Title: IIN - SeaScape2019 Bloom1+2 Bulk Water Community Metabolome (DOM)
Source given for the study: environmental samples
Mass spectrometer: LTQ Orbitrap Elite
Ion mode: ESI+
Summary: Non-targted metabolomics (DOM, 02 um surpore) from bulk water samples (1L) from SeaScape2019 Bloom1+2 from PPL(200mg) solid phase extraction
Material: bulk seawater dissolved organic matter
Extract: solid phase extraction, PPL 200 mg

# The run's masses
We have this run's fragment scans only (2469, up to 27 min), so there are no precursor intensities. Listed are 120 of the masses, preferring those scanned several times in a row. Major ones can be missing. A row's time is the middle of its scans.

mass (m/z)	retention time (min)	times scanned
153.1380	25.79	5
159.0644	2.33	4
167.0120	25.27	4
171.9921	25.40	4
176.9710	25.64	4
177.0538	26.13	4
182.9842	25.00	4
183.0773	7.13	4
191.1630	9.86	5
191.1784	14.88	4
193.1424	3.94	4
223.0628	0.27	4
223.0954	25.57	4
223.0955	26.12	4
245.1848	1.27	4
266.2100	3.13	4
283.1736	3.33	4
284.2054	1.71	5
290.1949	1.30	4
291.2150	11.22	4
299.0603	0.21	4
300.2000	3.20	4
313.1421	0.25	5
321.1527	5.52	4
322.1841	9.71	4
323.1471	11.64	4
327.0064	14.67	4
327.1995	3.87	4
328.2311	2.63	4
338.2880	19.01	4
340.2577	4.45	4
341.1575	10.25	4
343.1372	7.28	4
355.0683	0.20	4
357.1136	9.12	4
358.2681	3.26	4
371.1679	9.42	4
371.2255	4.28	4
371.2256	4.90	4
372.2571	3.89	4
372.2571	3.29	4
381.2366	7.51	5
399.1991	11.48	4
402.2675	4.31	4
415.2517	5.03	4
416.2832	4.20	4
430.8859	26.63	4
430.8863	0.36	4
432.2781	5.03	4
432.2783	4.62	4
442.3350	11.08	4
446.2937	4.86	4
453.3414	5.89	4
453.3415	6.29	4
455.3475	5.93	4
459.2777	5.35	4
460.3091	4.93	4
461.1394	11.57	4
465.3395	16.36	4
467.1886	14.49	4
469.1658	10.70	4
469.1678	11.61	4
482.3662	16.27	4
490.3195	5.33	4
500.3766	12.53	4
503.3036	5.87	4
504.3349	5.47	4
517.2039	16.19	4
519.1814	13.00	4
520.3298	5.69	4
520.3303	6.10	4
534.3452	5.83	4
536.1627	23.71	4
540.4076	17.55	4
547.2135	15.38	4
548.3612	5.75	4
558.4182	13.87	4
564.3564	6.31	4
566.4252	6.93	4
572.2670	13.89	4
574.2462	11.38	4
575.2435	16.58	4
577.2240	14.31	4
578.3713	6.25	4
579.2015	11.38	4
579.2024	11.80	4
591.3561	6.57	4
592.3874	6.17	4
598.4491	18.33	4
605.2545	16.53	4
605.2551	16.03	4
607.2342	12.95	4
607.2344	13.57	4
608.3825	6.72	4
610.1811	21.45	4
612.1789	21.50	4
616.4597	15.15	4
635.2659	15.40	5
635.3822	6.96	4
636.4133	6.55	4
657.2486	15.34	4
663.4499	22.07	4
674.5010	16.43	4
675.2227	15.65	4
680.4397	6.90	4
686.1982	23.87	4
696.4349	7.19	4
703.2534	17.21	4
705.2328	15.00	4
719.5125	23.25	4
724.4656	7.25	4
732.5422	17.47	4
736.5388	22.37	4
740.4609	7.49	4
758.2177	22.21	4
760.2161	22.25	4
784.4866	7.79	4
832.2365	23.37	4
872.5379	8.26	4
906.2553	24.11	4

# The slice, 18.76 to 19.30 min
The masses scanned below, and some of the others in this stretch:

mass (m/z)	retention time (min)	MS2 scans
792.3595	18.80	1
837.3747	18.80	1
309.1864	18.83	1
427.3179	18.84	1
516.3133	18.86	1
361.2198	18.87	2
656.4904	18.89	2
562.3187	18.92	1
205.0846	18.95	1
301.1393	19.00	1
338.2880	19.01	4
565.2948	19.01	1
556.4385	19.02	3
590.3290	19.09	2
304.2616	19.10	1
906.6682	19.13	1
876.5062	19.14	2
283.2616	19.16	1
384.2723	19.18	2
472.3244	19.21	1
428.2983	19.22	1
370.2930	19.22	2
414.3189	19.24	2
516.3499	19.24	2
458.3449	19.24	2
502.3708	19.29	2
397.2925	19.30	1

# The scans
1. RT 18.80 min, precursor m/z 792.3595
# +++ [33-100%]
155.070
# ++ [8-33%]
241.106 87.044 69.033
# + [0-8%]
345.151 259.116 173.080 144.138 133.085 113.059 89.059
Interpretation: Peaks explained: 155.070 C8H11O3+, 87.044 C4H7O2+, 69.033 C4H5O+. C36H58NO18+; most likely C36H54O18 as [M+NH4]+. No structure assigned. (p = 0.84).
Candidates for C36H54O18 [M+NH4]+, with the chance of each: CC1CC(=O)OC(C)CC(=O)OC(C)CC(=O)OC(C)CC(=O)OC(C)CC(=O)OC(C)CC(=O)OC(C)CC(=O)OC(C)CC(=O)OC(C)CC(=O)O1 (in silico) 0.14; something else 0.86

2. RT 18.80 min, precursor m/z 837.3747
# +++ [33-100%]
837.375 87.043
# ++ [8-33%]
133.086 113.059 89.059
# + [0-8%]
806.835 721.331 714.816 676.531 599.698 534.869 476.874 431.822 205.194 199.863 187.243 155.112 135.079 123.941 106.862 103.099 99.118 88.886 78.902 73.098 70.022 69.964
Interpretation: Low-mass fragments fit 133.086 C6H13O3+, 113.059 C6H9O2+, 89.059 C4H9O2+, 87.043 C4H7O2+. No confident formula. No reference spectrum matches.

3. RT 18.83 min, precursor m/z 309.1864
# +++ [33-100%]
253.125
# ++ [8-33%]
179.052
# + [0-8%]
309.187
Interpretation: Precursor loses C4H8 to 253.125. Assigned product ions: 253.125 C14H21O2S+, 179.052 C10H11OS+. Best ion formula, uncertain: C18H29O2S+. (p = 0.68)

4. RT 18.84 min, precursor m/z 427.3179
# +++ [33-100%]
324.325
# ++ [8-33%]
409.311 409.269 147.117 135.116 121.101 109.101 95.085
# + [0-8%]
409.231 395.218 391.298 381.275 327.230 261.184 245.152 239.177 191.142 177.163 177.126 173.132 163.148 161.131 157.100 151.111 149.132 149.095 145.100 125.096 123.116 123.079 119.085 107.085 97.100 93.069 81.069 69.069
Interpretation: Low-mass fragments fit 147.117 C11H15+, 135.116 C10H15+, 121.101 C9H13+, 109.101 C8H13+, 95.085 C7H11+. No confident formula. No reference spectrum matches.

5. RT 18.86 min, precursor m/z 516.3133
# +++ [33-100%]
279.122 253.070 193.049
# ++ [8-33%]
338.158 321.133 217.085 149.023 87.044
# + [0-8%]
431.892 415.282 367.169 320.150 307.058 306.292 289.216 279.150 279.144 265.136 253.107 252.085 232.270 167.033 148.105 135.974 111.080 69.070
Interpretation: Fragment formulas: 279.122 C15H19O5+, 253.070 C12H13O6+, 193.049 C10H9O4+. Best ion formula, uncertain: C26H46NO9+. (p = 0.51)

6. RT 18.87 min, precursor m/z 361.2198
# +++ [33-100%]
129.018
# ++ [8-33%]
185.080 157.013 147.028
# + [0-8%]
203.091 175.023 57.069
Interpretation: Fragments: 185.080 C9H13O4+, 157.013 C6H5O5+, 147.028 C5H7O5+, 129.018 C5H5O4+. [M+H]+ of C18H32O7, probably Tributyl citrate, CCCCOC(=O)CC(O)(CC(=O)OCCCC)C(=O)OCCCC. (p = 0.81).
Candidates for C18H32O7 [M+H]+, with the chance of each: Tributyl citrate, CCCCOC(=O)CC(O)(CC(=O)OCCCC)C(=O)OCCCC 0.81; tris(2-methylpropyl) 2-hydroxypropane-1,2,3-tricarboxylate, CC(C)COC(=O)CC(O)(CC(=O)OCC(C)C)C(=O)OCC(C)C 0.05; something else 0.14

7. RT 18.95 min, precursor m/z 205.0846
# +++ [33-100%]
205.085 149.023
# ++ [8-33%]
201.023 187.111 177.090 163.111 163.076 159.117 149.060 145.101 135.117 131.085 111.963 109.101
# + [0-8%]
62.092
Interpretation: Precursor loses CO to 177.090, C2H2O to 163.076, C4H8 to 149.023, C2H2O3 to 131.085. Assigned product ions: 163.076 C10H11O2+, 149.023 C8H5O3+. Best ion formula, uncertain: C12H13O3+. (p = 0.81)

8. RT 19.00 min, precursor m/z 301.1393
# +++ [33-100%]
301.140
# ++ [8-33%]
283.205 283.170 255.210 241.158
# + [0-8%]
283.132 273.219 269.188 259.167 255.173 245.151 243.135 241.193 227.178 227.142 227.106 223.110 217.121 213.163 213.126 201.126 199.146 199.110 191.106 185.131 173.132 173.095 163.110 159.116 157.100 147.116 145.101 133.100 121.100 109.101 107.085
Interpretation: Fragment formulas: 185.131 C14H17+, 173.132 C13H17+, 121.100 C9H13+, 109.101 C8H13+. Best ion formula, uncertain: C16H22NaO4+. (p = 0.83)

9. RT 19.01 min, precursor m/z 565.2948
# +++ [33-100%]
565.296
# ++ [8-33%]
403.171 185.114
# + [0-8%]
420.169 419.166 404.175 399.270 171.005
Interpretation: Assigned ions: 419.166 C20H28NaO8+, 403.171 C20H28NaO7+, 185.114 C8H18NaO3+. C28H46NaO10+; most likely C28H46O10 as [M+Na]+. No structure assigned. (p = 0.99)

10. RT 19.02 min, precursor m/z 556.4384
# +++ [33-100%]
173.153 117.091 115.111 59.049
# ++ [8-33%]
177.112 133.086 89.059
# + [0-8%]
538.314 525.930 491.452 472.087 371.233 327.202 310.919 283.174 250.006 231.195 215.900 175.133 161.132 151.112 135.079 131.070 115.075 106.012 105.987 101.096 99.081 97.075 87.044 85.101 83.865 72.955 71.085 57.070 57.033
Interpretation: Fragment formulas: 173.153 C10H21O2+, 133.086 C6H13O3+, 117.091 C6H13O2+, 115.111 C7H15O+, 89.059 C4H9O2+, 59.049 C3H7O+. C28H62NO9+; most likely C28H58O9 as [M+NH4]+. No structure assigned. (p = 0.95). Likely class: Organooxygen compounds.
Candidates for C28H58O9 [M+NH4]+, with the chance of each: CCCCOCC(C)OCC(C)OCC(C)OCC(C)OCC(C)OCC(C)OCC(C)OCC(C)O 0.49; CCCCOC(C)COC(C)COC(C)COC(C)COC(C)COC(C)COC(C)COC(C)CO 0.08; something else 0.43

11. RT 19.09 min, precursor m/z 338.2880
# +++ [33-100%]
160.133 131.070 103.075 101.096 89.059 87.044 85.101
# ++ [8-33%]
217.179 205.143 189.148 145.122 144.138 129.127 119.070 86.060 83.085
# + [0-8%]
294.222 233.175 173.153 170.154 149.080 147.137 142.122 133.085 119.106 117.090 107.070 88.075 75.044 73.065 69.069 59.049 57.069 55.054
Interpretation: Low-mass fragments fit 131.070 C6H11O3+, 103.075 C5H11O2+, 89.059 C4H9O2+, 87.044 C4H7O2+, 85.101 C6H13+. No confident formula. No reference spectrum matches.

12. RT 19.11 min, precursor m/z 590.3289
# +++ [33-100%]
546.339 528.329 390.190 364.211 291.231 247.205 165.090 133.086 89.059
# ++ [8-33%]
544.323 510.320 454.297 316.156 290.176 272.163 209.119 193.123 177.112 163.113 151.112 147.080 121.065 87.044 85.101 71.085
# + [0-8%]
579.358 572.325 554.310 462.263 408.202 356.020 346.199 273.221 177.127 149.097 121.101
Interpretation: Precursor loses CO2 to 546.339, CH2O2 to 544.323. Fragment formulas: 546.339 C31H48NO7+, 528.329 C31H46NO6+, 390.190 C21H28NO6+, 364.211 C20H30NO5+, 291.231 C19H31O2+, 247.205 C17H27O+. Best ion formula, uncertain: C32H48NO9+. (p = 0.58)

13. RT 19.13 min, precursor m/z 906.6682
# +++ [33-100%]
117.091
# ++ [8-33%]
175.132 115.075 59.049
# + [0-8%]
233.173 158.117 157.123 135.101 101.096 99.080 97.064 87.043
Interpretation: [M+NH4]+ of C45H92O16, probably CC(O)COC(C)COC(C)COC(C)COC(C)COC(C)COC(C)COC(C)COC(C)COC(C)COC(C)COC(C)COC(C)COC(C)COC(C)CO. (p = 0.76).
Candidates for C45H92O16 [M+NH4]+, with the chance of each: CC(O)COC(C)COC(C)COC(C)COC(C)COC(C)COC(C)COC(C)COC(C)COC(C)COC(C)COC(C)COC(C)COC(C)COC(C)CO 0.76; something else 0.24

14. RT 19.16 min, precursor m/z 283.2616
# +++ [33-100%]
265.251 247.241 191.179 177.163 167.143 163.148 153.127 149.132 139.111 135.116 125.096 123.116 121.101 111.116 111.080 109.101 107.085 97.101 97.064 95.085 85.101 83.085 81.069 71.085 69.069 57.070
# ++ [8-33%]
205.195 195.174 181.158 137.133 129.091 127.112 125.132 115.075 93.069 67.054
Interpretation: Fragment formulas: 149.132 C11H17+, 135.116 C10H15+, 97.101 C7H13+. Ion formula C18H35O2+; adduct and structure open. (p = 1.00)

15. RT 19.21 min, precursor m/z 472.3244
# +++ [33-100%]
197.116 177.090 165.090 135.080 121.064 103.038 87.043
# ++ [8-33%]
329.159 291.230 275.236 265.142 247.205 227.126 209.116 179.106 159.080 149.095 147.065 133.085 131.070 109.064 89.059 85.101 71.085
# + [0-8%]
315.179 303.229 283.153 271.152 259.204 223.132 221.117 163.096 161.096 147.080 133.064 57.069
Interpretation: Peaks explained: 197.116 C11H17O3+, 103.038 C4H7O3+, 87.043 C4H7O2+. [M+NH4]+ of C25H42O7; a weak lead is CCCCCCCCCc1ccc(OCCOCCOCCOCCOCC(=O)O)cc1 or something close to it. (p = 0.52).
Candidates for C25H42O7 [M+NH4]+, with the chance of each: CCCCCCCCCc1ccc(OCCOCCOCCOCCOCC(=O)O)cc1 0.21; CCC(C)CCC(CC)c1ccc(OCCOCCOCCOCCOCC(=O)O)cc1 0.09; CCCCCCC(C)(C)c1ccc(OCCOCCOCCOCCOCC(=O)O)cc1 (in silico) 0.05; something else 0.65

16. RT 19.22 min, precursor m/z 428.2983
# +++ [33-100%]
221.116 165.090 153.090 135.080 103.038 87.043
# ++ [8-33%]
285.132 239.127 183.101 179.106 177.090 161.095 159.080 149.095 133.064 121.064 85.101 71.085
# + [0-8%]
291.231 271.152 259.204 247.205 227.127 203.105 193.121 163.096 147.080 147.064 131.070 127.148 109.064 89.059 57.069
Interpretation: Assigned ions: 221.116 C13H17O3+, 87.043 C4H7O2+. [M+NH4]+ of C23H38O6; a weak lead is 2-[2-[2-[2-(4-nonylphenoxy)ethoxy]ethoxy]ethoxy]acetic acid, CCCCCCCCCc1ccc(OCCOCCOCCOCC(=O)O)cc1 or something close to it. (p = 0.51).
Candidates for C23H38O6 [M+NH4]+, with the chance of each: 2-[2-[2-[2-(4-nonylphenoxy)ethoxy]ethoxy]ethoxy]acetic acid, CCCCCCCCCc1ccc(OCCOCCOCCOCC(=O)O)cc1 0.11; CCC(C)CCC(CC)c1ccc(OCCOCCOCCOCC(=O)O)cc1 0.08; something else 0.81

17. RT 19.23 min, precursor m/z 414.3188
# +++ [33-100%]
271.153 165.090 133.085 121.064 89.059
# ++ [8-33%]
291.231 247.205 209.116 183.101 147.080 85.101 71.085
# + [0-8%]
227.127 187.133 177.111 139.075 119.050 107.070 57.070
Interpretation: C23H44NO5+; most likely C23H40O5 as [M+NH4]+. No structure assigned. (p = 0.98)

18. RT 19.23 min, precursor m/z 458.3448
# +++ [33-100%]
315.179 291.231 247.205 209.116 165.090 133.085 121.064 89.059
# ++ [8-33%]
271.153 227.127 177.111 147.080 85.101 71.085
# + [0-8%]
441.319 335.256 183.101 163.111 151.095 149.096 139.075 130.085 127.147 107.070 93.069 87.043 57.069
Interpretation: C25H48NO6+; most likely C25H44O6 as [M+NH4]+. No structure assigned. (p = 0.99).
Candidates for C25H44O6 [M+NH4]+, with the chance of each: CCCCCCC(C)(C)c1ccc(OCCOCCOCCOCCOCCO)cc1 0.28; CCCCCCCCCc1ccc(OCCOCCOCCOCCOCCO)cc1 0.14; something else 0.58

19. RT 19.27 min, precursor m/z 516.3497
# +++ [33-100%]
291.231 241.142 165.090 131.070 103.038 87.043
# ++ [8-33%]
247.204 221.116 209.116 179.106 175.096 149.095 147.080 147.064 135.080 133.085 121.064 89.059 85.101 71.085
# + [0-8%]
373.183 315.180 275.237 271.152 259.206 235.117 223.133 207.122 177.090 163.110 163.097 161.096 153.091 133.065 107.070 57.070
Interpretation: Assigned ions: 291.231 C19H31O2+, 241.142 C13H21O4+, 165.090 C10H13O2+, 131.070 C6H11O3+, 103.038 C4H7O3+, 87.043 C4H7O2+. [M+NH4]+ of C27H46O8; a weak lead is CCCCCCCCCc1ccc(OCCOCCOCCOCCOCCOCC(=O)O)cc1 or something close to it. (p = 0.52).
Candidates for C27H46O8 [M+NH4]+, with the chance of each: CCCCCCCCCc1ccc(OCCOCCOCCOCCOCCOCC(=O)O)cc1 0.42; CCC(C)CCC(CC)c1ccc(OCCOCCOCCOCCOCCOCC(=O)O)cc1 0.08; something else 0.50

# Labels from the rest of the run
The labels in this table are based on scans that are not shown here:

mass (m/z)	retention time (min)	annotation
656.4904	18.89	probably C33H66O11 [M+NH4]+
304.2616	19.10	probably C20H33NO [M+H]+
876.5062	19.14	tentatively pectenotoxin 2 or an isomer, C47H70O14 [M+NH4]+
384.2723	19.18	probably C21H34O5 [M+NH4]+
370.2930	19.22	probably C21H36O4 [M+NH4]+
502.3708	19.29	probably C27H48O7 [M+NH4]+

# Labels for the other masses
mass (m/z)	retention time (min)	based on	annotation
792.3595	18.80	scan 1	probably C36H54O18 [M+NH4]+
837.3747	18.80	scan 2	not assigned
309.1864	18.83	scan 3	tentatively C18H29O2S+
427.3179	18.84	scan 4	not assigned
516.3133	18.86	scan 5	tentatively C26H46NO9+
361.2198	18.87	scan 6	likely Tributyl citrate, C18H32O7 [M+H]+, usually a lab contaminant
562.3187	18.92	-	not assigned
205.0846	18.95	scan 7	tentatively C12H13O3+
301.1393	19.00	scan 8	tentatively C16H22NaO4+
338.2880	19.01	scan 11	not assigned
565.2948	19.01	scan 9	probably C28H46O10 [M+Na]+
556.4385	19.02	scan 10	probably C28H58O9 [M+NH4]+
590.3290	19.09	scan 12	tentatively C32H48NO9+
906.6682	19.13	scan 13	likely CC(O)COC(C)COC(C)COC(C)COC(C)COC(C)COC(C)COC(C)COC(C)COC(C)COC(C)COC(C)COC(C)COC(C)COC(C)CO, C45H92O16 [M+NH4]+, usually a lab contaminant
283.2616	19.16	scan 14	C18H35O2+
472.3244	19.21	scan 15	tentatively CCCCCCCCCc1ccc(OCCOCCOCCOCCOCC(=O)O)cc1 or an isomer, C25H42O7 [M+NH4]+, usually a lab contaminant
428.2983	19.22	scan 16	tentatively 2-[2-[2-[2-(4-nonylphenoxy)ethoxy]ethoxy]ethoxy]acetic acid or an isomer, C23H38O6 [M+NH4]+, usually a lab contaminant
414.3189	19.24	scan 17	probably C23H40O5 [M+NH4]+
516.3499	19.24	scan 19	tentatively CCCCCCCCCc1ccc(OCCOCCOCCOCCOCCOCC(=O)O)cc1 or an isomer, C27H46O8 [M+NH4]+, usually a lab contaminant
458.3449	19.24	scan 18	probably C25H44O6 [M+NH4]+
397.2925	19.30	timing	probably [M+H]+ of the molecule that gives 414.3189 (C23H40O5)

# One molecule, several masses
- At 19.24 min, 2 masses probably come from one molecule, C23H40O5: 414.3189 [M+NH4]+ and 397.2925 [M+H]+.